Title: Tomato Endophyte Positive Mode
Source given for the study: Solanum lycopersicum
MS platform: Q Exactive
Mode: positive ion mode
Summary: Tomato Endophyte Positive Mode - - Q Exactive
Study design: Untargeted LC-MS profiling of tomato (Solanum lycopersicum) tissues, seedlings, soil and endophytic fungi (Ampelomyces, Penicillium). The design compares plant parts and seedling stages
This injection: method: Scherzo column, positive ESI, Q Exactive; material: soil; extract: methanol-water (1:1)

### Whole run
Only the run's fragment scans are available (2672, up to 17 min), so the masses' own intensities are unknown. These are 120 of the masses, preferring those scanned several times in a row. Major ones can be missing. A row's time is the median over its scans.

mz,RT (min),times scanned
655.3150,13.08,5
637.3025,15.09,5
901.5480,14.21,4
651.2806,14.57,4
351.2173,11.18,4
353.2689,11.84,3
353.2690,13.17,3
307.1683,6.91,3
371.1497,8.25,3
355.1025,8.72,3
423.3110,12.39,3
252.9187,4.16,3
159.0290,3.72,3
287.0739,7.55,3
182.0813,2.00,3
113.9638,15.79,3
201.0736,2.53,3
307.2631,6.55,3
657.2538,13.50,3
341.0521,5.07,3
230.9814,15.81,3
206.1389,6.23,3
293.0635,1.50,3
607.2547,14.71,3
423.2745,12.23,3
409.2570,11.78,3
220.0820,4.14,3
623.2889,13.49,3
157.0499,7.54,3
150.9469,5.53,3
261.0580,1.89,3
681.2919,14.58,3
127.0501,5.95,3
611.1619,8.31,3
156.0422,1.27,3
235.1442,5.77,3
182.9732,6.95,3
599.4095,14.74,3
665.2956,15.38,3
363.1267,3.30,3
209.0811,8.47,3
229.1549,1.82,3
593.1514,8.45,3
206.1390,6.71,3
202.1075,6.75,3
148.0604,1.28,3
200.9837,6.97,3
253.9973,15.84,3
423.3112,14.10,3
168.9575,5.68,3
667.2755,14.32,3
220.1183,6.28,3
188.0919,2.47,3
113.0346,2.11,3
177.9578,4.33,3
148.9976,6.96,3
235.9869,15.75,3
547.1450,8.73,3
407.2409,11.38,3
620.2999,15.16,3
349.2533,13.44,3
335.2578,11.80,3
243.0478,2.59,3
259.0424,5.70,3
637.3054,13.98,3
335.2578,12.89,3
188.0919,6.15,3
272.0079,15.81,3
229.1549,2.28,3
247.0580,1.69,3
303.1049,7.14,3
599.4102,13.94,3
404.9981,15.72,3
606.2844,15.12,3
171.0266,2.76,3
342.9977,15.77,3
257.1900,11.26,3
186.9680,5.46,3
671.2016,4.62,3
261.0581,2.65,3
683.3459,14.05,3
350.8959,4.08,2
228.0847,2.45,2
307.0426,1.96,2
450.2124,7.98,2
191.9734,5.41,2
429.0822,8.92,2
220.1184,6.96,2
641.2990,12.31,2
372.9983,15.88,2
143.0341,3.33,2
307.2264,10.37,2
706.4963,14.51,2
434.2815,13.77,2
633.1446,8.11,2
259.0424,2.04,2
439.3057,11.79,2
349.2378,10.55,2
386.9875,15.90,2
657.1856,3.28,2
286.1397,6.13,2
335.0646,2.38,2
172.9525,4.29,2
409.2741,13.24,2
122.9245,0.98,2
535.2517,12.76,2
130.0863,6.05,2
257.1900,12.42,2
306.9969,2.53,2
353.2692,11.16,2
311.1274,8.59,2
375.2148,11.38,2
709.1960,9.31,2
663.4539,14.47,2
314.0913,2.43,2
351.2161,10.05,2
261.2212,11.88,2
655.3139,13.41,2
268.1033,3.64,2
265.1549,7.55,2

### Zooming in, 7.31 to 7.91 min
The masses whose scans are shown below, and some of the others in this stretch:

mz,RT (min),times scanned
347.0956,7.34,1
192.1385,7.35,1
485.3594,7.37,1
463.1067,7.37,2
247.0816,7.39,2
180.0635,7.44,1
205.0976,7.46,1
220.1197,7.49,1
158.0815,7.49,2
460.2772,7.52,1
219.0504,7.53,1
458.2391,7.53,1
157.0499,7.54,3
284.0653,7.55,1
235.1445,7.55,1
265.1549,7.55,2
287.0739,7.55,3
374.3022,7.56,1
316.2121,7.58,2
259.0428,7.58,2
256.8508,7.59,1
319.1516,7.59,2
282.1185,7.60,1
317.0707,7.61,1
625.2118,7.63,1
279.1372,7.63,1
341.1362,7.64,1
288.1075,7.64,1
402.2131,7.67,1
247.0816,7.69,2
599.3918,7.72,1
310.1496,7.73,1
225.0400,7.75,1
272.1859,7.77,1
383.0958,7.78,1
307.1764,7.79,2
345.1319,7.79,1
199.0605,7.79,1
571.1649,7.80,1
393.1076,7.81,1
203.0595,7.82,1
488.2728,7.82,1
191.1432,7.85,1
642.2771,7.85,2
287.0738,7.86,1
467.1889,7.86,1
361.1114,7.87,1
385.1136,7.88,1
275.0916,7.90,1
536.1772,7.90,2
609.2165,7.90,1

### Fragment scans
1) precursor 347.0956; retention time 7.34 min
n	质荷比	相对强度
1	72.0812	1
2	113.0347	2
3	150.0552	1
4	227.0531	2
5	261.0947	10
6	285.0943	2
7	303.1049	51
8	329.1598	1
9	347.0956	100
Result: Ion C12H20NaO10+, likely [M+Na]+ of C12H20O10; structure open.
Assigned peaks:
227.0531 C8H12NaO6+ (C4H8O4 lost)
261.0947 C9H18NaO7+ (C3H2O3 lost)
285.0943 C11H18NaO7+ (CH2O3 lost)
303.1049 C11H20NaO8+ (CO2 lost)
347.0956 C12H20NaO10+ (precursor)

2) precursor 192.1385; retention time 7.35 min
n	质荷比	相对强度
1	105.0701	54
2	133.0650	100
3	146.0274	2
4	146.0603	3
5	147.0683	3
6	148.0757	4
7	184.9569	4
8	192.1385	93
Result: Composition C12H18NO+; not identified further.
Assigned peaks:
105.0701 C8H9+ (C4H9NO lost)
133.0650 C9H9O+ (C3H9N lost)
148.0757 C9H10NO+ (C3H8 lost)
192.1385 C12H18NO+ (precursor)
Ranked candidates for C12H18NO [M]+:
(4-acetylphenyl)methyl-trimethylazanium, CC(=O)c1ccc(C[N+](C)(C)C)cc1 45%
not listed 55%

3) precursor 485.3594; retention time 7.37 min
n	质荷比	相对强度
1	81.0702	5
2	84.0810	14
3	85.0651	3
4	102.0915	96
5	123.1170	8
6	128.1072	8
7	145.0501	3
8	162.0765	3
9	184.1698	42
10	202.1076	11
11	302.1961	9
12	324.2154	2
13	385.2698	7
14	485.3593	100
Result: Tentatively CC1(C)CC(OC(=O)CCC(=O)OC2CC(C)(C)N(CCO)C(C)(C)C2)CC(C)(C)N1CCO or a related isomer (C26H48N2O6, [M+H]+).
Assigned peaks:
81.0702 C6H9+
84.0810 C5H10N+
102.0915 C5H12NO+
123.1170 C9H15+
128.1072 C7H14NO+
184.1698 C11H22NO+
202.1076 C9H16NO4+
302.1961 C15H28NO5+ (C11H21NO lost)
385.2698 C20H37N2O5+ (C6H12O lost)
485.3593 C26H49N2O6+ (precursor)
Ranked candidates for C26H48N2O6 [M+H]+:
CC1(C)CC(OC(=O)CCC(=O)OC2CC(C)(C)N(CCO)C(C)(C)C2)CC(C)(C)N1CCO 40%
CCON1C(C)(C)CC(OC(=O)CCC(=O)OC2CC(C)(C)N(OCC)C(C)(C)C2)CC1(C)C 3%
CC1(C)CC(O)CC(C)(C)N1CCOC(=O)CCC(=O)OC1CC(C)(C)N(CCO)C(C)(C)C1 (in silico) 3%
CC(O)N1C(C)(C)CC(OC(=O)CCC(=O)OC2CC(C)(C)N(C(C)O)C(C)(C)C2)CC1(C)C 3%
not listed 51%

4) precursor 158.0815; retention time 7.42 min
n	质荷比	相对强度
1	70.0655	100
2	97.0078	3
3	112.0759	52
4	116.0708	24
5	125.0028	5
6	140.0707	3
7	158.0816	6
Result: [M+H]+ of C7H11NO3, probably N-acetylproline, CC(=O)N1CCCC1C(=O)O. Likely class: Carboxylic acids and derivatives.
Assigned peaks:
70.0655 C4H8N+ pyrrolinium (proline/pyrrolidine immonium)
112.0759 C6H10NO+ (CH2O2 lost)
116.0708 C5H10NO2+ (C2H2O lost)
158.0816 C7H12NO3+ (precursor)
Ranked candidates for C7H11NO3 [M+H]+:
N-acetylproline, CC(=O)N1CCCC1C(=O)O 78%
2-acetamidopent-4-enoic acid, C=CCC(NC(C)=O)C(=O)O 3%
not listed 19%

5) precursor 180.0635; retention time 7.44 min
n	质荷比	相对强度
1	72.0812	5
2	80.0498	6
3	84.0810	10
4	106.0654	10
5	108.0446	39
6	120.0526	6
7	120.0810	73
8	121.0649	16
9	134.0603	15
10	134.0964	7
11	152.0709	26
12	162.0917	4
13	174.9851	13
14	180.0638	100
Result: Elutes with scan 4, and the two masses fit one molecule, C7H11NO3, as [M+H]+ there and [M+Na]+ here. That would make the ion C7H11NNaO3+.

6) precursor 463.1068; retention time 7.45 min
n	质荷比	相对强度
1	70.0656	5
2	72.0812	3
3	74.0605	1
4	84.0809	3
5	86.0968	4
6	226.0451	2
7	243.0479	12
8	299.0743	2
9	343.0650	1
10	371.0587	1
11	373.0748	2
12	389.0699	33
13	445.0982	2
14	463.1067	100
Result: Ion C23H22Cl2N4NaO+, likely [M+Na]+ of C23H22Cl2N4O; structure open.
Assigned peaks:
70.0656 C4H8N+
72.0812 C4H10N+
84.0809 C5H10N+
86.0968 C5H12N+
389.0699 C22H18Cl2NNa+•
445.0982 C23H20Cl2N4Na+ (H2O lost)
463.1067 C23H22Cl2N4NaO+ (precursor)

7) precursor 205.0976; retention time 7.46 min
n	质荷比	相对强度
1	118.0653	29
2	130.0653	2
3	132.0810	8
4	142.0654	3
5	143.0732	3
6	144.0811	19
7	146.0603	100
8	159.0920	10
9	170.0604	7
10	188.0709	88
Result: Putatively Tryptophan (C11H12N2O2, [M+H]+): NC(Cc1c[nH]c2ccccc12)C(=O)O Ambiguous: O=C(O)CNCc1c[nH]c2ccccc12 fits too. Compound class: Indoles and derivatives.
Assigned peaks:
118.0653 C8H8N+ (C3H5NO2 lost)
130.0653 C9H8N+ (C2H5NO2 lost)
132.0810 C9H10N+ (C2H3NO2 lost)
142.0654 C10H8N+ (CH5NO2 lost)
144.0811 C10H10N+ (CH3NO2 lost)
146.0603 C9H8NO+ (C2H5NO lost)
159.0920 C10H11N2+ (CH2O2 lost)
170.0604 C11H8NO+ (H2O + NH3 lost)
188.0709 C11H10NO2+ (NH3 lost)

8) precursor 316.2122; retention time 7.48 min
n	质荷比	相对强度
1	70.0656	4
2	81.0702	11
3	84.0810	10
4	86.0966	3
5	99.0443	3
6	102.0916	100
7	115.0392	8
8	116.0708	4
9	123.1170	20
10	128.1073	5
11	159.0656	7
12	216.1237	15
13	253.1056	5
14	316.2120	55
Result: Ion C16H30NO5+, likely [M+H]+ of C16H29NO5; structure open. Likely class: Fatty Acyls.
Assigned peaks:
81.0702 C6H9+
84.0810 C5H10N+
102.0916 C5H12NO+
115.0392 C5H7O3+
116.0708 C5H10NO2+
123.1170 C9H15+ (C7H15NO5 lost)
128.1073 C7H14NO+ (C9H16O4 lost)
159.0656 C7H11O4+ (C9H19NO lost)
216.1237 C10H18NO4+ (C6H12O lost)
316.2120 C16H30NO5+ (precursor)
Ranked candidates for C16H29NO5 [M+H]+:
COC(=O)CCC(=O)OCCN1C(C)(C)CC(O)CC1(C)C 10%
CC1(C)CC(OC(=O)CCCC(=O)O)CC(C)(C)N1CCO (in silico) 4%
COC(=O)CCC(=O)OC1CC(C)(C)N(CCO)C(C)(C)C1 (in silico) 4%
not listed 82%

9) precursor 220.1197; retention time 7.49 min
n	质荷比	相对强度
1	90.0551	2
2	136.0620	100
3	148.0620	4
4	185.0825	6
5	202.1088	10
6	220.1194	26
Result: Composition C10H14N5O+; not identified further. Likely class: Imidazopyrimidines.
Assigned peaks:
136.0620 C5H6N5+ (C5H8O lost)
185.0825 C10H9N4+ (H2O + NH3 lost)
202.1088 C10H12N5+ (H2O lost)
220.1194 C10H14N5O+ (precursor)

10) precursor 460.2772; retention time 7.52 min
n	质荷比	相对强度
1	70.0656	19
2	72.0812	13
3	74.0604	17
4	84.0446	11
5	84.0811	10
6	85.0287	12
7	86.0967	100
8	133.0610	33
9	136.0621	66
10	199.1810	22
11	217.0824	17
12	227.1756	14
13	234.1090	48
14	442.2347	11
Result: Ion C20H38N5O7+, likely [M+H]+ of C20H37N5O7; structure open.
Assigned peaks:
70.0656 C4H8N+
72.0812 C4H10N+
74.0604 C3H8NO+
84.0446 C4H6NO+
84.0811 C5H10N+
85.0287 C4H5O2+
86.0967 C5H12N+
133.0610 C4H9N2O3+
136.0621 C5H6N5+
199.1810 C11H23N2O+
217.0824 C8H13N2O5+
227.1756 C12H23N2O2+
234.1090 C8H16N3O5+

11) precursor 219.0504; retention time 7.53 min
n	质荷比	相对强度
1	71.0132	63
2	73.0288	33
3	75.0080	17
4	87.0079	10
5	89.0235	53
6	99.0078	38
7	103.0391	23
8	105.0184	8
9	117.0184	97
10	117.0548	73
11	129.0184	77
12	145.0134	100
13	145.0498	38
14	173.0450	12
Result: Ion C8H11O7+, likely [M+H]+ of C8H10O7; structure open.
Assigned peaks:
71.0132 C3H3O2+ (C5H8O5 lost)
73.0288 C3H5O2+ (C5H6O5 lost)
75.0080 C2H3O3+ (C6H8O4 lost)
87.0079 C3H3O3+ (C5H8O4 lost)
89.0235 C3H5O3+ (C5H6O4 lost)
99.0078 C4H3O3+ (C4H8O4 lost)
103.0391 C4H7O3+ (C4H4O4 lost)
105.0184 C3H5O4+ (C5H6O3 lost)
117.0184 C4H5O4+ (C4H6O3 lost)
117.0548 C5H9O3+ (C3H2O4 lost)
129.0184 C5H5O4+ (C3H6O3 lost)
145.0134 C5H5O5+ (C3H6O2 lost)
145.0498 C6H9O4+ (C2H2O3 lost)
173.0450 C7H9O5+ (CH2O2 lost)

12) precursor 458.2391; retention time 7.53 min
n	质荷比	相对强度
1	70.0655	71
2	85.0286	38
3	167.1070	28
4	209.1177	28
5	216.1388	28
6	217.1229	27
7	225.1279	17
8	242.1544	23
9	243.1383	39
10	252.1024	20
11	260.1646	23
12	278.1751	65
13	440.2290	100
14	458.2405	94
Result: Ion C22H36NO9+, likely [M+H]+ of C22H35NO9; structure open.
Assigned peaks:
70.0655 C4H8N+
85.0286 C4H5O2+
167.1070 C10H15O2+
209.1177 C12H17O3+
216.1388 C14H18NO+
217.1229 C14H17O2+
225.1279 C16H17O+
242.1544 C16H20NO+
243.1383 C16H19O2+
260.1646 C16H22NO2+ (C6H14O7 lost)
278.1751 C16H24NO3+ (C6H12O6 lost)
440.2290 C22H34NO8+ (H2O lost)
458.2405 C22H36NO9+ (precursor)

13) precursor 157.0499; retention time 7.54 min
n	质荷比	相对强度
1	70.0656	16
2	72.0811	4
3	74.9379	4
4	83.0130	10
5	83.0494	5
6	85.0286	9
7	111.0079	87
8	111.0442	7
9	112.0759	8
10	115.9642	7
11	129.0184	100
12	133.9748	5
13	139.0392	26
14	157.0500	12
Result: The ion is best explained as C7H9O4+.
Assigned peaks:
83.0130 C4H3O2+ (C3H6O2 lost)
83.0494 C5H7O+ (C2H2O3 lost)
85.0286 C4H5O2+ (C3H4O2 lost)
111.0079 C5H3O3+ (C2H6O lost)
111.0442 C6H7O2+ (CH2O2 lost)
129.0184 C5H5O4+ (C2H4 lost)
139.0392 C7H7O3+ (H2O lost)
157.0500 C7H9O4+ (precursor)

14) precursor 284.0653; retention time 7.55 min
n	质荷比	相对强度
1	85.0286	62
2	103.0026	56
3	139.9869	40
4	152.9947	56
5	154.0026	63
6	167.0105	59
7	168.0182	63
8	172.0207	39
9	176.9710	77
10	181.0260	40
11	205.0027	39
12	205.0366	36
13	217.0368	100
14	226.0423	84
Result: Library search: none. Formula: undetermined. Small ions: 103.0026 C3H3O4+, 85.0286 C4H5O2+.

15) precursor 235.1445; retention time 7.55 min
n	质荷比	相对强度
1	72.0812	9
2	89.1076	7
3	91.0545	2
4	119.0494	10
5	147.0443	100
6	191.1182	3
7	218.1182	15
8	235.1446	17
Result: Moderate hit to Coumaroyl putrescin, NCCCCNC(=O)C=Cc1ccc(O)cc1; C13H18N2O2 as [M+H]+. The formula is firmer than the structure. Class: Phenylpropanoids and polyketides > Cinnamic acids and derivatives.
Assigned peaks:
89.1076 C4H13N2+ (C9H6O2 lost)
91.0545 C7H7+ (C6H12N2O2 lost)
119.0494 C8H7O+ (C5H12N2O lost)
147.0443 C9H7O2+ (C4H12N2 lost)
218.1182 C13H16NO2+ (NH3 lost)
235.1446 C13H19N2O2+ (precursor)

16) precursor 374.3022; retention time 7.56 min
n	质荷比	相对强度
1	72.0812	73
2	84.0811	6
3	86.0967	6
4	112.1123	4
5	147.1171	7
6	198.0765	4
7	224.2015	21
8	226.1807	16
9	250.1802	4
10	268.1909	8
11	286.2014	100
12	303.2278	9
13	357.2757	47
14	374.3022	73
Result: Ion C19H40N3O4+, likely [M+H]+ of C19H39N3O4; structure open.
Assigned peaks:
72.0812 C4H10N+
84.0811 C5H10N+
86.0967 C5H12N+
112.1123 C7H14N+
147.1171 C11H15+
224.2015 C14H26NO+ (C5H14N2O3 lost)
226.1807 C13H24NO2+ (C6H16N2O2 lost)
286.2014 C15H28NO4+ (C4H12N2 lost)
303.2278 C15H31N2O4+ (C4H9N lost)
357.2757 C19H37N2O4+ (NH3 lost)
374.3022 C19H40N3O4+ (precursor)

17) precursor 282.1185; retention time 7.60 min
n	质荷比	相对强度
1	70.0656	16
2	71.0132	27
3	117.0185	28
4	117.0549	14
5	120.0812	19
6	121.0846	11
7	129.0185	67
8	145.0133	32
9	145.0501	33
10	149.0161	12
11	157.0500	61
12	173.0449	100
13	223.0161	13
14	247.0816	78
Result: Ion C10H20NO8+, likely [M+NH4]+ of C10H16O8; structure open.
Assigned peaks:
71.0132 C3H3O2+
117.0185 C4H5O4+ (C6H15NO4 lost)
117.0549 C5H9O3+ (C5H11NO5 lost)
129.0185 C5H5O4+
145.0133 C5H5O5+
145.0501 C6H9O4+ (C4H11NO4 lost)
157.0500 C7H9O4+
173.0449 C7H9O5+
247.0816 C10H15O7+ (H2O + NH3 lost)

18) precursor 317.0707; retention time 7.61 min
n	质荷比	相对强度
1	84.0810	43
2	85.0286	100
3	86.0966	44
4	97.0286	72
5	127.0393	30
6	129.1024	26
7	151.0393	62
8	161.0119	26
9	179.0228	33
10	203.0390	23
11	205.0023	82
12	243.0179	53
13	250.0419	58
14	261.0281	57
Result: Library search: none. Formula: undetermined. Small ions: 127.0393 C6H7O3+, 97.0286 C5H5O2+, 86.0966 C5H12N+, 85.0286 C4H5O2+, 84.0810 C5H10N+. Often a marker: 86.0966 (leucine or isoleucine immonium), 84.0810 (lysine or pipecolate immonium); isomers are possible.

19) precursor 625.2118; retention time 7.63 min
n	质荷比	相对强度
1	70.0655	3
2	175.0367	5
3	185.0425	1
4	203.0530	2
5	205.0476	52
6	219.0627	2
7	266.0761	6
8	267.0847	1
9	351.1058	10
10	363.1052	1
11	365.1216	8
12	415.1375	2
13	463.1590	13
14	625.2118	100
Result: Ion C27H38NaO15+, likely [M+Na]+ of C27H38O15; structure open.
Assigned peaks:
175.0367 C8H8NaO3+
205.0476 C9H10NaO4+
219.0627 C10H12NaO4+
266.0761 C11H15NaO6+•
351.1058 C15H20NaO8+
365.1216 C16H22NaO8+
463.1590 C21H28NaO10+ (C6H10O5 lost)
625.2118 C27H38NaO15+ (precursor)
Ranked candidates for C27H38O15 [M+Na]+:
COc1cc(C(O)C(CO)Oc2c(OC)cc(C(O)C(O)CO)cc2OC)ccc1OC1OC(CO)C(O)C(O)C1O (in silico) 20%
not listed 80%

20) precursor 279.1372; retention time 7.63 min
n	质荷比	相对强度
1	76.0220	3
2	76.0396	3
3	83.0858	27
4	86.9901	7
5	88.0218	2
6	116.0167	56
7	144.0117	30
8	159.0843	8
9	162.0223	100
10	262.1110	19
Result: Composition C11H23N2O4S+; not identified further.
Assigned peaks:
83.0858 C6H11+ (C5H12N2O4S lost)
86.9901 C3H3OS+ (C8H20N2O3 lost)
116.0167 C4H6NOS+ (C7H17NO3 lost)
144.0117 C5H6NO2S+
159.0843 C8H15OS+ (C3H8N2O3 lost)
162.0223 C5H8NO3S+ (C6H15NO lost)
262.1110 C11H20NO4S+ (NH3 lost)

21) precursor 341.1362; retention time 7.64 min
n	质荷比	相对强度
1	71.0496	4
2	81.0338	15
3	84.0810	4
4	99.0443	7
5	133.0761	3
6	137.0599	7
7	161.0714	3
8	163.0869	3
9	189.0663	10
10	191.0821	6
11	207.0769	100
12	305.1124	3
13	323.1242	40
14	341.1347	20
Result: Ion C15H21N2O7+, likely [M+H]+ of C15H20N2O7; structure open.
Assigned peaks:
81.0338 C5H5O+
99.0443 C5H7O2+
137.0599 C8H9O2+
189.0663 C10H9N2O2+ (C5H12O5 lost)
191.0821 C10H11N2O2+ (C5H10O5 lost)
207.0769 C10H11N2O3+ (C5H10O4 lost)
323.1242 C15H19N2O6+ (H2O lost)
341.1347 C15H21N2O7+ (precursor)

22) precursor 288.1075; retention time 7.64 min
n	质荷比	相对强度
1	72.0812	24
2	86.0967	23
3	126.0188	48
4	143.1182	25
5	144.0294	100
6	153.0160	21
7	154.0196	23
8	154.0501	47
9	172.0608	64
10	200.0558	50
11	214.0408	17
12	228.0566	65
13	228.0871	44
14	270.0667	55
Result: Composition C12H18NO7+; not identified further. This ion alone may not settle the call.
Assigned peaks:
72.0812 C4H10N+
86.0967 C5H12N+
126.0188 C5H4NO3+ (C7H14O4 lost)
144.0294 C5H6NO4+ (C7H12O3 lost)
154.0501 C7H8NO3+ (C5H10O4 lost)
172.0608 C7H10NO4+ (C5H8O3 lost)
200.0558 C8H10NO5+ (C4H8O2 lost)
228.0871 C10H14NO5+ (C2H4O2 lost)

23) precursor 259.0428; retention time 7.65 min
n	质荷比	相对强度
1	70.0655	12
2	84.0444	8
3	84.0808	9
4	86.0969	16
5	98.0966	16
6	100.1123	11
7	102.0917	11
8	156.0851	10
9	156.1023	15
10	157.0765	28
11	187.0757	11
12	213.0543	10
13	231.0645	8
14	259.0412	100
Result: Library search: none. Formula: undetermined. Small ions: 84.0444 C4H6NO+. Often a marker: 84.0444 (glutamate or glutamine fragment); isomers are possible.

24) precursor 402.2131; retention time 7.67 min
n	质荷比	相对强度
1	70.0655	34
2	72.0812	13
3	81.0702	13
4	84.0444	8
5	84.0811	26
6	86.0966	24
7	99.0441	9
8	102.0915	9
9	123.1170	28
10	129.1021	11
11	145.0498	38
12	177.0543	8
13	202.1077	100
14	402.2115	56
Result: Ion C19H32NO8+, likely [M+H]+ of C19H31NO8; structure open. Likely class: Carboxylic acids and derivatives. A better scan would help confirm this.
Assigned peaks:
70.0655 C4H8N+
72.0812 C4H10N+
81.0702 C6H9+
84.0444 C4H6NO+
84.0811 C5H10N+
86.0966 C5H12N+
99.0441 C5H7O2+
102.0915 C5H12NO+
123.1170 C9H15+
145.0498 C6H9O4+
177.0543 C10H9O3+
202.1077 C9H16NO4+
402.2115 C19H32NO8+ (precursor)
Ranked candidates for C19H31NO8 [M+H]+:
CC1(C)CC(OC(=O)CCC(=O)O)CC(C)(C)N1CCOC(=O)CCC(=O)O (in silico) 17%
not listed 83%

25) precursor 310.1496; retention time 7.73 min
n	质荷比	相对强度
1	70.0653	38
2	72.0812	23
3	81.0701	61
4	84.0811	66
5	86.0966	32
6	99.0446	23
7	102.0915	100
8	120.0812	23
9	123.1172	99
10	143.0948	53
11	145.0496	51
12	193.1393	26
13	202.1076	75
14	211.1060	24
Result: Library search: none. Candidate ion formulas, none certain: C12H24NO8+, score 0.88. Assuming C12H24NO8+: assigned product ions: 202.1076 C9H16NO4+, 145.0496 C6H9O4+, 123.1172 C9H15+, 99.0446 C5H7O2+, 81.0701 C6H9+.

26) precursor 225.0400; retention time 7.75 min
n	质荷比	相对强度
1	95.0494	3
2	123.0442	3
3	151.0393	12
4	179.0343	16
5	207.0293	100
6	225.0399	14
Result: Ion C10H9O6+, likely [M+H]+ of C10H8O6; structure open.
Assigned peaks:
151.0393 C8H7O3+ (C2H2O3 lost)
179.0343 C9H7O4+ (CH2O2 lost)
207.0293 C10H7O5+ (H2O lost)
225.0399 C10H9O6+ (precursor)

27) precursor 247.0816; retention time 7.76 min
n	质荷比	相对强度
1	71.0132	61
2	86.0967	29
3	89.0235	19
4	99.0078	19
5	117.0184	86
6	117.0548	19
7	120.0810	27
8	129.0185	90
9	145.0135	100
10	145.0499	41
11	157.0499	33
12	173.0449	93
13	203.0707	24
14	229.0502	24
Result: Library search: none. Formula: undetermined. Small ions: 120.0810 C8H10N+, 117.0548 C5H9O3+, 99.0078 C4H3O3+, 89.0235 C3H5O3+, 71.0132 C3H3O2+. Often a marker: 120.0810 (phenylalanine immonium); isomers are possible.

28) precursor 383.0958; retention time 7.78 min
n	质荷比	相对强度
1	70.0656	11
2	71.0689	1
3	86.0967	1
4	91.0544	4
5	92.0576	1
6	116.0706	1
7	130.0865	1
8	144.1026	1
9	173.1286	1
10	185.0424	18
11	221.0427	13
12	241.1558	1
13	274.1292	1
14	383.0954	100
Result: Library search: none. Formula: undetermined. Neutral losses: C6H10O5 to 221.0427. Small ions: 130.0865 C6H12NO2+, 91.0544 C7H7+, 86.0967 C5H12N+, 70.0656 C4H8N+. Often a marker: 91.0544 (benzyl or tropylium), 70.0656 (proline immonium); isomers are possible.

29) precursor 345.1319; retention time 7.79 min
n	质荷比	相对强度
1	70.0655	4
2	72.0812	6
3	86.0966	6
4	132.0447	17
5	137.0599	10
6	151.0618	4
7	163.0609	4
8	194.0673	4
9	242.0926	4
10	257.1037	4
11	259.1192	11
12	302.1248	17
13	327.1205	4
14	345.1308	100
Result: Best ion formula, uncertain: C15H17N6O4+.
Assigned peaks:
70.0655 C4H8N+
72.0812 C4H10N+
86.0966 C5H12N+
132.0447 C8H6NO+
137.0599 C8H9O2+
151.0618 C6H7N4O+ (C9H10N2O3 lost)
163.0609 C7H7N4O+ (C8H10N2O3 lost)
194.0673 C7H8N5O2+ (C8H9NO2 lost)
242.0926 C13H12N3O2+ (C2H5N3O2 lost)
257.1037 C13H13N4O2+ (C2H4N2O2 lost)
259.1192 C13H15N4O2+ (C2H2N2O2 lost)
302.1248 C14H16N5O3+ (HNCO lost)
327.1205 C15H15N6O3+ (H2O lost)
345.1308 C15H17N6O4+ (precursor)

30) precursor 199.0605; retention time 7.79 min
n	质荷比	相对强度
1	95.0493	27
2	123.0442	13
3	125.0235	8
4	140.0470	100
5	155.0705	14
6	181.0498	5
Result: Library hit: Syringic acid; C9H10O5; [M+H]+; COc1cc(C(=O)O)cc(OC)c1O. Regioisomers cannot be ruled out by MS2.
Assigned peaks:
95.0493 C6H7O+ (C3H4O4 lost)
123.0442 C7H7O2+ (C2H4O3 lost)
125.0235 C6H5O3+ (C3H6O2 lost)
140.0470 C7H8O3+•
155.0705 C8H11O3+ (CO2 lost)
181.0498 C9H9O4+ (H2O lost)

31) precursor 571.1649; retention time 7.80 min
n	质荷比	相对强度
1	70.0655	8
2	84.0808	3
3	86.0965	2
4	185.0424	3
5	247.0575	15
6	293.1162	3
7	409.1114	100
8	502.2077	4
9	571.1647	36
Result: [M+Na]+ of C23H32O15; probably Sibiricose A6, COc1cc(C=CC(=O)OC2C(O)C(CO)OC2(CO)OC2OC(CO)C(O)C(O)C2O)cc(OC)c1O or a near isomer.
Assigned peaks:
247.0575 C11H12NaO5+
409.1114 C17H22NaO10+ (C6H10O5 lost)
571.1647 C23H32NaO15+ (precursor)

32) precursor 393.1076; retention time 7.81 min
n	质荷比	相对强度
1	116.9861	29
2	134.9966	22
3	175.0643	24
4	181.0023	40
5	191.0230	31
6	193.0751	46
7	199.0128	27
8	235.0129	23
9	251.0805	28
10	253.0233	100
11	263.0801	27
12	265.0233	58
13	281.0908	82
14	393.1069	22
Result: Probably not a sample metabolite as such: calcium adduct ion, CaC14H25O10+.

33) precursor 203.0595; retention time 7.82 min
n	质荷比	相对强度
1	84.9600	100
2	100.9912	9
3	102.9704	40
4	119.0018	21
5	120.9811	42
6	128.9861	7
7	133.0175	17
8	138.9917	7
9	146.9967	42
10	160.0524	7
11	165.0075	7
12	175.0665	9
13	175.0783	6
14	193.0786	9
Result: Probably not a sample metabolite as such: calcium adduct ion, CaC7H15O4+.

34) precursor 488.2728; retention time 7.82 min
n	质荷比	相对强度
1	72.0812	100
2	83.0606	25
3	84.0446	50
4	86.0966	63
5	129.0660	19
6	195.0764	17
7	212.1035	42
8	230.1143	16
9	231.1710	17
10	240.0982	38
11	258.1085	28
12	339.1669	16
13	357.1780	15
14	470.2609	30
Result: Ion C21H38N5O8+, likely [M+H]+ of C21H37N5O8; structure open.
Assigned peaks:
72.0812 C4H10N+
83.0606 C4H7N2+
84.0446 C4H6NO+
86.0966 C5H12N+
129.0660 C5H9N2O2+
195.0764 C9H11N2O3+
212.1035 C9H14N3O3+
230.1143 C9H16N3O4+
231.1710 C11H23N2O3+
240.0982 C10H14N3O4+
258.1085 C10H16N3O5+
339.1669 C15H23N4O5+ (C6H15NO3 lost)
357.1780 C15H25N4O6+ (C6H13NO2 lost)
470.2609 C21H36N5O7+ (H2O lost)

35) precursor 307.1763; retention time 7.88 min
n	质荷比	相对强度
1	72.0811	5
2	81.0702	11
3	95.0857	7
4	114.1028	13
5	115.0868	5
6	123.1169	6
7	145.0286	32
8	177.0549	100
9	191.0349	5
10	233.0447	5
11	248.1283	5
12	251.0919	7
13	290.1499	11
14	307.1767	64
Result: [M+H]+ of C15H22N4O3, probably Feruloyl agmatine, COc1cc(C=CC(=O)NCCCCNC(=N)N)ccc1O. Likely class: Cinnamic acids and derivatives.
Assigned peaks:
72.0811 C4H10N+
81.0702 C6H9+
95.0857 C7H11+
114.1028 C5H12N3+ (C10H11NO3 lost)
115.0868 C5H11N2O+ (C10H12N2O2 lost)
123.1169 C9H15+ (C6H8N4O3 lost)
145.0286 C9H5O2+ (C6H18N4O lost)
177.0549 C10H9O3+ feruloyl acylium
248.1283 C14H18NO3+ (CH5N3 lost)
290.1499 C15H20N3O3+ (NH3 lost)
307.1767 C15H23N4O3+ (precursor)
Ranked candidates for C15H22N4O3 [M+H]+:
Feruloyl agmatine, COc1cc(C=CC(=O)NCCCCNC(=N)N)ccc1O 74%
not listed 26%

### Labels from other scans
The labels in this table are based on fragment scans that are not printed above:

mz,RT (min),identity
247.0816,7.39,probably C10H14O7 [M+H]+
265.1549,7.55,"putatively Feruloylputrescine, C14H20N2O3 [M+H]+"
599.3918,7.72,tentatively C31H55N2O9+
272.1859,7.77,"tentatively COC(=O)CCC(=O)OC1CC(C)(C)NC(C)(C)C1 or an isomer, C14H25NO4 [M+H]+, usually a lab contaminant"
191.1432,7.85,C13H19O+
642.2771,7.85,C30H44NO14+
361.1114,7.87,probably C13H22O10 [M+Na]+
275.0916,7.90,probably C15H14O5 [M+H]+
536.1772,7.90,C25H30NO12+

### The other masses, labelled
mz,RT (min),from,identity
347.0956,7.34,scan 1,probably C12H20O10 [M+Na]+
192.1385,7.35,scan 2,C12H18NO+
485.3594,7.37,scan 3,"tentatively CC1(C)CC(OC(=O)CCC(=O)OC2CC(C)(C)N(CCO)C(C)(C)C2)CC(C)(C)N1CCO or an isomer, C26H48N2O6 [M+H]+, usually a lab contaminant"
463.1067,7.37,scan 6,probably C23H22Cl2N4O [M+Na]+
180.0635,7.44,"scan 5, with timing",probably [M+Na]+ of the molecule that gives 158.0815 (likely N-acetylproline)
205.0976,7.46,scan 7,"putatively Tryptophan or an isomer, C11H12N2O2 [M+H]+"
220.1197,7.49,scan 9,C10H14N5O+
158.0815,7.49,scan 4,"likely N-acetylproline, C7H11NO3 [M+H]+"
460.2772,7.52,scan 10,probably C20H37N5O7 [M+H]+
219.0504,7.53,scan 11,probably C8H10O7 [M+H]+
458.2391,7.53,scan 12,probably C22H35NO9 [M+H]+
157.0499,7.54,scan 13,C7H9O4+
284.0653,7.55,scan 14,not assigned
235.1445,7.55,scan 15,"tentatively Coumaroyl putrescin or an isomer, C13H18N2O2 [M+H]+"
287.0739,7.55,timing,probably [M+Na]+ of the molecule that gives 282.1185 (C10H16O8)
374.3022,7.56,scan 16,probably C19H39N3O4 [M+H]+
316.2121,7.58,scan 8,probably C16H29NO5 [M+H]+
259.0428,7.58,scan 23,not assigned
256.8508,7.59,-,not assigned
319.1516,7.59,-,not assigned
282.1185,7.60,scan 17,probably C10H16O8 [M+NH4]+
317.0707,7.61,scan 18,not assigned
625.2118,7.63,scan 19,probably C27H38O15 [M+Na]+
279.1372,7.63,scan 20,C11H23N2O4S+
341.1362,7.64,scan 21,probably C15H20N2O7 [M+H]+
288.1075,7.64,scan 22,probably C12H18NO7+
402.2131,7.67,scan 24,probably C19H31NO8 [M+H]+
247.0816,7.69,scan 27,not assigned
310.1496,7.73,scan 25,not assigned
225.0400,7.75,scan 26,probably C10H8O6 [M+H]+
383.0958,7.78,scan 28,not assigned
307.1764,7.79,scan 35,"likely Feruloyl agmatine, C15H22N4O3 [M+H]+"
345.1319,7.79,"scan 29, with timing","tentatively C15H17N6O4+, though it may just be [M+K]+ of the molecule that gives 307.1764 (likely Feruloyl agmatine)"
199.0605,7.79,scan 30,"putatively Syringic acid, C9H10O5 [M+H]+"
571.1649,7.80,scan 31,"likely Sibiricose A6 or an isomer, C23H32O15 [M+Na]+"
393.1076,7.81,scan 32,probably a calcium adduct ion
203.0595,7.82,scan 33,probably a calcium adduct ion
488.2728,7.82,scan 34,probably C21H37N5O8 [M+H]+
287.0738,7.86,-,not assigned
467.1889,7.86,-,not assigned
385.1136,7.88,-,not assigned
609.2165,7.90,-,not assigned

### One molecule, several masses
- At 7.49 min, 2 masses probably come from one molecule, likely N-acetylproline (C7H11NO3): 158.0815 [M+H]+ and 180.0635 [M+Na]+.
- At 7.60 min, 2 masses probably come from one molecule, C10H16O8: 282.1185 [M+NH4]+ and 287.0739 [M+Na]+.